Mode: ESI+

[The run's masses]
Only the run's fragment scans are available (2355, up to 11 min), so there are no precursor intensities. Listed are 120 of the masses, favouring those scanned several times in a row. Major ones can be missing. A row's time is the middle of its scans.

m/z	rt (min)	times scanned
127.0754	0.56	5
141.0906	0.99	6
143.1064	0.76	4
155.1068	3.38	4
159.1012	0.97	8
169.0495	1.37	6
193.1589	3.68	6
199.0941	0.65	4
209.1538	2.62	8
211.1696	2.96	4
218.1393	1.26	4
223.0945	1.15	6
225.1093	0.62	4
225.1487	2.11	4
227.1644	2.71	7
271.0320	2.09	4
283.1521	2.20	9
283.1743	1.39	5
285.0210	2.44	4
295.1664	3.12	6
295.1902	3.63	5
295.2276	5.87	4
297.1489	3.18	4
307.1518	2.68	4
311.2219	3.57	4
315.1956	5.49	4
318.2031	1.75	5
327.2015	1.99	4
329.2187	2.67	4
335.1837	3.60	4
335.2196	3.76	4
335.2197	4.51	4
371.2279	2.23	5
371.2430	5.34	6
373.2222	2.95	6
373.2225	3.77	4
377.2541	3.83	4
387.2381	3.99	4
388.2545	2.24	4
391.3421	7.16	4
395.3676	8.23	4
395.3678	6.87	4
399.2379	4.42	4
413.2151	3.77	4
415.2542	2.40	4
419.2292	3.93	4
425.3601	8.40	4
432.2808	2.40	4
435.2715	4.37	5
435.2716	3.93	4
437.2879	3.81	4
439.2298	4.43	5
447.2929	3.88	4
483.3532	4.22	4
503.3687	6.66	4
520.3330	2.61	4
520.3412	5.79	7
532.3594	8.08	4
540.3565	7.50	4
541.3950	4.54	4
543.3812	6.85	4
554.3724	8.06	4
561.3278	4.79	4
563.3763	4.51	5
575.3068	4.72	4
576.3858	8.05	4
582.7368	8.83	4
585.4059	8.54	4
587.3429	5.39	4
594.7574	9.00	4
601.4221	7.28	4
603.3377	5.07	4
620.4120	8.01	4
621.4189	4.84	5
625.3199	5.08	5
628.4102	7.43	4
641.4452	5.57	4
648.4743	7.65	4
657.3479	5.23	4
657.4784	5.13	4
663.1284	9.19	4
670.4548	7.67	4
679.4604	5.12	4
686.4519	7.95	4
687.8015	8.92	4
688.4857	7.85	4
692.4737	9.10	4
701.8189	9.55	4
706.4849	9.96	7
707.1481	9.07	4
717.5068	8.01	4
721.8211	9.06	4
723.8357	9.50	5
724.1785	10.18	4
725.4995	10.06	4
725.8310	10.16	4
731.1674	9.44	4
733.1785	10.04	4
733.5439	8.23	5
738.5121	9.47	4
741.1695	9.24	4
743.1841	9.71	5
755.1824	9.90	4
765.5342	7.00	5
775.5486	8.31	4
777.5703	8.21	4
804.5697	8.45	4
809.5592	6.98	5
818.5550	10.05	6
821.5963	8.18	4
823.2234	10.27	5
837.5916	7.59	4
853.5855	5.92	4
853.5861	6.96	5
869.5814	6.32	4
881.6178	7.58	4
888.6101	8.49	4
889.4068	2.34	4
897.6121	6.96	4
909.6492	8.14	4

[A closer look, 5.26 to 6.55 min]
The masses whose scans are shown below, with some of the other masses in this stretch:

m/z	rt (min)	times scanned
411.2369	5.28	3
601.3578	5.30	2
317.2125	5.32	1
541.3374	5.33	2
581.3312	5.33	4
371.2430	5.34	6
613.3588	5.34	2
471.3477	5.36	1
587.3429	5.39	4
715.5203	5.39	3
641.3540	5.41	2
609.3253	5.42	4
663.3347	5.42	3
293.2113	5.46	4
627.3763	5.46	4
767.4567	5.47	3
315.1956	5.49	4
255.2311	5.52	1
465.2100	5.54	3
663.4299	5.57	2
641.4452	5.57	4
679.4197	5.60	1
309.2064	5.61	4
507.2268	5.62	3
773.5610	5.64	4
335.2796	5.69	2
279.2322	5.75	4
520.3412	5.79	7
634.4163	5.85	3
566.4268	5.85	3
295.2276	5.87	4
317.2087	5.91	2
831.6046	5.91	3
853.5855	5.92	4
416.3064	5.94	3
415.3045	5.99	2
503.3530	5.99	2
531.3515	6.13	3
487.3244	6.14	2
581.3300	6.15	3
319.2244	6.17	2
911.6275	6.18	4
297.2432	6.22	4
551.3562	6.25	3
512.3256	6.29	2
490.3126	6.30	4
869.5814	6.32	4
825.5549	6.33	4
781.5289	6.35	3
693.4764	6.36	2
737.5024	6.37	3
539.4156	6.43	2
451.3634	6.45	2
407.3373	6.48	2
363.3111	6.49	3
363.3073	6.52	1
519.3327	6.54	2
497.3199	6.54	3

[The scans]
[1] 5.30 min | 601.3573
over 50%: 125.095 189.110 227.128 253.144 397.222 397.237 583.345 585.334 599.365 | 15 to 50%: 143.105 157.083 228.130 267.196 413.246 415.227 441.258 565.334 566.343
Losses from the precursor: H2O to 583.345. No confident formula. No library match.

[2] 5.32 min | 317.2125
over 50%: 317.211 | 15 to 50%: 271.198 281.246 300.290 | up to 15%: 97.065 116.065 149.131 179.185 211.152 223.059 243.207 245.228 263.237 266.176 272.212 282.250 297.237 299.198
Ion formula probably C20H29O3+. A better scan would help confirm this.

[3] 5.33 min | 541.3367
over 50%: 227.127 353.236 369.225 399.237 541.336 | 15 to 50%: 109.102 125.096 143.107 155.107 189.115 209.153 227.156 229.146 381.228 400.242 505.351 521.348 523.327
Losses from the precursor: H2O to 523.327. Fragments with one fitting formula: 155.107 C9H15O2+, 143.107 C8H15O2+, 125.096 C8H13O+. No confident formula. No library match.

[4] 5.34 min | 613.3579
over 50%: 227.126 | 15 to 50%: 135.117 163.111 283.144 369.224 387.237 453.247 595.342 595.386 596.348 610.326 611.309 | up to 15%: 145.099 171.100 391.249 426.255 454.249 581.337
Fragments with one fitting formula: 135.117 C10H15+. No confident formula. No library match.

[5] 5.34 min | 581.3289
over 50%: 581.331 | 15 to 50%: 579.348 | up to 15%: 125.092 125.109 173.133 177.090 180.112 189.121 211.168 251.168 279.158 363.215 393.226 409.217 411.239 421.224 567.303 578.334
Fragments with one fitting formula: 173.133 C13H17+. No confident formula. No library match.

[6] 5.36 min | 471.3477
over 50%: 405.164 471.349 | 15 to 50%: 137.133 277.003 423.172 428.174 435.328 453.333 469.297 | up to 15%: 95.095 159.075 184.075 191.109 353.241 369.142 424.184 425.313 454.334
Ion formula probably C30H47O4+. Some main peaks are unassigned, so the spectrum may be mixed.

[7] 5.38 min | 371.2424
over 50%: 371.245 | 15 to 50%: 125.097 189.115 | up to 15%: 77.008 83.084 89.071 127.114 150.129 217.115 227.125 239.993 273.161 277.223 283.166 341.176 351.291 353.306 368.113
Fragments with one fitting formula: 125.097 C8H13O+, 89.071 C3H9N2O+. No confident formula. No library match.

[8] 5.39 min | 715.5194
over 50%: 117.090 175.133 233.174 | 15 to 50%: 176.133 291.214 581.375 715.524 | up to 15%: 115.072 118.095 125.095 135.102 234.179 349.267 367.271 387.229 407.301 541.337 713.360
[M+H]+ of C36H74O13; a weak lead is PPG (12), CC(O)COC(C)COC(C)COC(C)COC(C)COC(C)COC(C)COC(C)COC(C)COC(C)COC(C)COC(C)CO or something close to it. A better scan would help confirm this.
Structure candidates for C36H74O13 [M+H]+, most likely first: 0.42 PPG (12), CC(O)COC(C)COC(C)COC(C)COC(C)COC(C)COC(C)COC(C)COC(C)COC(C)COC(C)COC(C)CO; 0.58 not listed
Peaks: m/z 715.524 C36H75O13+ precursor; m/z 407.301 C21H43O7+; m/z 233.174 C12H25O4+; m/z 175.133 C9H19O3+; m/z 135.102 C6H15O3+; m/z 125.095 C8H13O+; m/z 117.090 C6H13O2+

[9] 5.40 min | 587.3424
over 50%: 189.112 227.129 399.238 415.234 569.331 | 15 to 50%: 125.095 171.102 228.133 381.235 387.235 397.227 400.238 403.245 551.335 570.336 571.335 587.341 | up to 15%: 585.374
Ion formula probably C30H51O11+.
Peaks: m/z 587.341 C30H51O11+ precursor; m/z 569.331 C30H49O10+; m/z 415.234 C21H35O8+; m/z 399.238 C21H35O7+; m/z 227.129 C12H19O4+; m/z 189.112 C9H17O4+; m/z 171.102 C9H15O3+

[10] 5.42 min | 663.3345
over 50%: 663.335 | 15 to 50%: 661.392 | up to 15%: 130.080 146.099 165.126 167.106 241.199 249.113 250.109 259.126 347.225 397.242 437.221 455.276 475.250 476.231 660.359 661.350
Ion formula probably C33H52NaO12+. A better scan would help confirm this.

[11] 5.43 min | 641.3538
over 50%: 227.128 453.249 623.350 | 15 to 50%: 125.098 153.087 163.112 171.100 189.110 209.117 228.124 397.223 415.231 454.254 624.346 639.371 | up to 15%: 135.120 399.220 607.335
Fragments with one fitting formula: 163.112 C11H15O+. No confident formula. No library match.

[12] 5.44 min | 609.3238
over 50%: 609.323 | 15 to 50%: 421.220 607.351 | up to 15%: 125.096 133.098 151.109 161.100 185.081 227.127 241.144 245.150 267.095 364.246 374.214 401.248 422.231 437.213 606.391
Ion formula probably C30H50NaO11+. This ion alone may not settle the call.
Peaks: m/z 609.323 C30H50NaO11+ precursor; m/z 437.213 C21H34NaO8+; m/z 422.231 C23H34O7+•; m/z 421.220 C21H34NaO7+; m/z 245.150 C14H22NaO2+; m/z 241.144 C13H21O4+; m/z 227.127 C12H19O4+; m/z 185.081 C9H13O4+; m/z 151.109 C8H16NaO+; m/z 125.096 C8H13O+

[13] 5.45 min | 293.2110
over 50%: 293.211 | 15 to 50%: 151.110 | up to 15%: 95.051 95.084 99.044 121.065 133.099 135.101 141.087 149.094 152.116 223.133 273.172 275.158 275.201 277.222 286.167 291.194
Ion formula probably C18H29O3+.

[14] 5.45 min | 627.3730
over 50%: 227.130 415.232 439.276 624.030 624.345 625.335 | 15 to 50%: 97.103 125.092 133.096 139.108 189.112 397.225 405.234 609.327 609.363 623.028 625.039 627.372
Losses from the precursor: H2O to 609.363. No confident formula. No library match.

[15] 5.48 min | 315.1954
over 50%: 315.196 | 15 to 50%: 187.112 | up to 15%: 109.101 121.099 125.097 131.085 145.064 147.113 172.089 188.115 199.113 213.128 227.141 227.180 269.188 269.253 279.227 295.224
[M+H]+ of C20H26O3; a weak lead is CC(C)c1ccc2c(c1)C(=O)CC1C(C)(C(=O)O)CCCC21C or something close to it.
Structure candidates for C20H26O3 [M+H]+, most likely first: 0.43 CC(C)c1ccc2c(c1)C(=O)CC1C(C)(C(=O)O)CCCC21C; 0.05 CC(C)c1ccc2c(c1)C(=O)C(O)C1C(C)(C=O)CCCC21C; 0.52 not listed
Peaks: m/z 315.196 C20H27O3+ precursor; m/z 227.180 C17H23+; m/z 213.128 C15H17O+; m/z 199.113 C14H15O+; m/z 187.112 C13H15O+; m/z 131.085 C10H11+; m/z 125.097 C8H13O+; m/z 109.101 C8H13+

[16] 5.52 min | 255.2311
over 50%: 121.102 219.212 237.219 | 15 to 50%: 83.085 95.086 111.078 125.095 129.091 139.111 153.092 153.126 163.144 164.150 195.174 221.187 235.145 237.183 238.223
Composition C16H31O2+; not identified further.

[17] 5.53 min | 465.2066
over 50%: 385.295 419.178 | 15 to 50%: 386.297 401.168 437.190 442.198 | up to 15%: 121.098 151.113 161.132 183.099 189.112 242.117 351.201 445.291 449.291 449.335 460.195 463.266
Fragments with one fitting formula: 161.132 C12H17+. No confident formula. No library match.

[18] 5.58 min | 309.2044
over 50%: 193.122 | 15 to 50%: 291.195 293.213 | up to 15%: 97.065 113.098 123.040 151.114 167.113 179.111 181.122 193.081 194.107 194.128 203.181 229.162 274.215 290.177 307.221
Composition C18H29O4+; not identified further. A better scan would help confirm this.
Peaks: m/z 291.195 C18H27O3+; m/z 193.122 C12H17O2+; m/z 181.122 C11H17O2+; m/z 97.065 C6H9O+

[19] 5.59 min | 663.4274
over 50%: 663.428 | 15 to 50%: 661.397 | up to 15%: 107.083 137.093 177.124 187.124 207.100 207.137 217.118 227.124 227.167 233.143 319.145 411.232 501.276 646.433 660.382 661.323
Ion formula probably C32H64NaO12+. This ion alone may not settle the call.

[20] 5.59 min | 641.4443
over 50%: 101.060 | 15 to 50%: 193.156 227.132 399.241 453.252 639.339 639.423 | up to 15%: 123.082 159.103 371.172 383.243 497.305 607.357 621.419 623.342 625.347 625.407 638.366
Ion formula probably C32H65O12+. A better scan would help confirm this. Some main peaks are unassigned, so the spectrum may be mixed.

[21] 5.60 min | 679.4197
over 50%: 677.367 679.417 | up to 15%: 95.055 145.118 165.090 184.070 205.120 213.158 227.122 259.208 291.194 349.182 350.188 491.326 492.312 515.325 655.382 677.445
Ion formula probably C39H60NaO8+. A better scan would help confirm this.

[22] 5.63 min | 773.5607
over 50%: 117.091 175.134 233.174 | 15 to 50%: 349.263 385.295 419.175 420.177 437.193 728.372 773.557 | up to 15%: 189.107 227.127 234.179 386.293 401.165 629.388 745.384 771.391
Ion formula probably C39H81O14+. A better scan would help confirm this.

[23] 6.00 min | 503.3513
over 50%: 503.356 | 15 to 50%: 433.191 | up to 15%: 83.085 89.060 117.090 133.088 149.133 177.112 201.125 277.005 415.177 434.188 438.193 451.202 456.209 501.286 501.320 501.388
Fragments with one fitting formula: 149.133 C11H17+, 89.060 C4H9O2+. No confident formula. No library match.

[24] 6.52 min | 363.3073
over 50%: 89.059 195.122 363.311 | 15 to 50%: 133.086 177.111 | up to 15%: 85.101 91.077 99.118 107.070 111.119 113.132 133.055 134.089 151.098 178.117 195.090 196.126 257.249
Fragments with one fitting formula: 133.086 C6H13O3+, 113.132 C8H17+, 107.070 C4H11O3+, 89.059 C4H9O2+, 85.101 C6H13+. No confident formula. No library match.

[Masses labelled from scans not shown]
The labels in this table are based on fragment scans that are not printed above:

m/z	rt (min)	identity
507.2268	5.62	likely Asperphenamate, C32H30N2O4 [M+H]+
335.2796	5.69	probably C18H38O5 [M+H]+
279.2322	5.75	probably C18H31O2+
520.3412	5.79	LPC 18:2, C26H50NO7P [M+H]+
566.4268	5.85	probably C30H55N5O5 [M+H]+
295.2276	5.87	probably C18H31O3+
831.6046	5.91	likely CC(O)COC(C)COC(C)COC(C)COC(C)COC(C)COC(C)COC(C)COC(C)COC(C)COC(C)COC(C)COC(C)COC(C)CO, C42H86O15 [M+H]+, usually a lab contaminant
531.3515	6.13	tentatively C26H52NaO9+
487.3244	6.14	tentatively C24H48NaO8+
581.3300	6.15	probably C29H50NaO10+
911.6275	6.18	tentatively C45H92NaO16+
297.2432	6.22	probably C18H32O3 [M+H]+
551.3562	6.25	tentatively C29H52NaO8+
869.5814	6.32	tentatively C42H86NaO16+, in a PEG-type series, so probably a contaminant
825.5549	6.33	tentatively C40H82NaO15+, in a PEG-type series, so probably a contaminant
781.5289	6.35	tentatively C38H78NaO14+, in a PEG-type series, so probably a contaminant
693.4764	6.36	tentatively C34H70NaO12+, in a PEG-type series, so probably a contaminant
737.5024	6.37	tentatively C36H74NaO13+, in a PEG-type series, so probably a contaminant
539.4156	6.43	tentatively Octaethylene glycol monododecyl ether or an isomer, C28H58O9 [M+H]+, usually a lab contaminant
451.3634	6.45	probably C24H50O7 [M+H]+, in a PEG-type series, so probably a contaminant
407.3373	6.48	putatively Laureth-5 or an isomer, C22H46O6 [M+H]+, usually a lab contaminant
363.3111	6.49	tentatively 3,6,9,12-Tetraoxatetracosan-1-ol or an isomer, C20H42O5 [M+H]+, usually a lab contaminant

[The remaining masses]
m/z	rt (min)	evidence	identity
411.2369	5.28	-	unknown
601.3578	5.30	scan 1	unknown
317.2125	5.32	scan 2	tentatively C20H29O3+
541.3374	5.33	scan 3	unknown
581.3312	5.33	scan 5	unknown
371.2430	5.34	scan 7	unknown
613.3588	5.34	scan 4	unknown
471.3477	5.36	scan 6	tentatively C30H47O4+ (the spectrum may be mixed)
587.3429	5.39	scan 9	tentatively C30H51O11+
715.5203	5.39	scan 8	tentatively PPG (12) or an isomer, C36H74O13 [M+H]+, usually a lab contaminant
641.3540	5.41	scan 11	unknown
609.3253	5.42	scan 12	tentatively C30H50NaO11+
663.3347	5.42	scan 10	tentatively C33H52NaO12+
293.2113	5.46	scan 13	tentatively C18H29O3+
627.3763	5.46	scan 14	unknown
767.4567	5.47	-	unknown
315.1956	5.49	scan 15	tentatively CC(C)c1ccc2c(c1)C(=O)CC1C(C)(C(=O)O)CCCC21C or an isomer, C20H26O3 [M+H]+
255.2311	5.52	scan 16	probably C16H31O2+
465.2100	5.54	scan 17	unknown
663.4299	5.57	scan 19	tentatively C32H64NaO12+
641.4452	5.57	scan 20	tentatively C32H65O12+ (the spectrum may be mixed)
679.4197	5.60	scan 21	tentatively C39H60NaO8+
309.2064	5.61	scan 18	probably C18H29O4+
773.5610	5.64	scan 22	tentatively C39H81O14+
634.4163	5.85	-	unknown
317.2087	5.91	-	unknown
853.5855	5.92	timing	probably [M+Na]+ of the molecule that gives 831.6046 (C42H86O15), usually a lab contaminant
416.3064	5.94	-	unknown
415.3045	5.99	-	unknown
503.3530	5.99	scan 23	unknown
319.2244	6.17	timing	probably [M+Na]+ of the molecule that gives 297.2432 (C18H32O3)
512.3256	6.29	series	likely an ethoxylated polymer, one of a series with steps of C2H4O
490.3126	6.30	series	likely an ethoxylated polymer, one of a series with steps of C2H4O
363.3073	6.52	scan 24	unknown
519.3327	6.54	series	likely an ethoxylated polymer, one of a series with steps of C2H4O
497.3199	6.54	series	likely an ethoxylated polymer, one of a series with steps of C2H4O

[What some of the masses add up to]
- At 5.91 min, 2 masses probably come from one molecule, likely CC(O)COC(C)COC(C)COC(C)COC(C)COC(C)COC(C)COC(C)COC(C)COC(C)COC(C)COC(C)COC(C)COC(C)CO (C42H86O15), usually a lab contaminant: 831.6046 [M+H]+ and 853.5855 [M+Na]+.
- At 6.22 min, 2 masses probably come from one molecule, C18H32O3: 297.2432 [M+H]+ and 319.2244 [M+Na]+.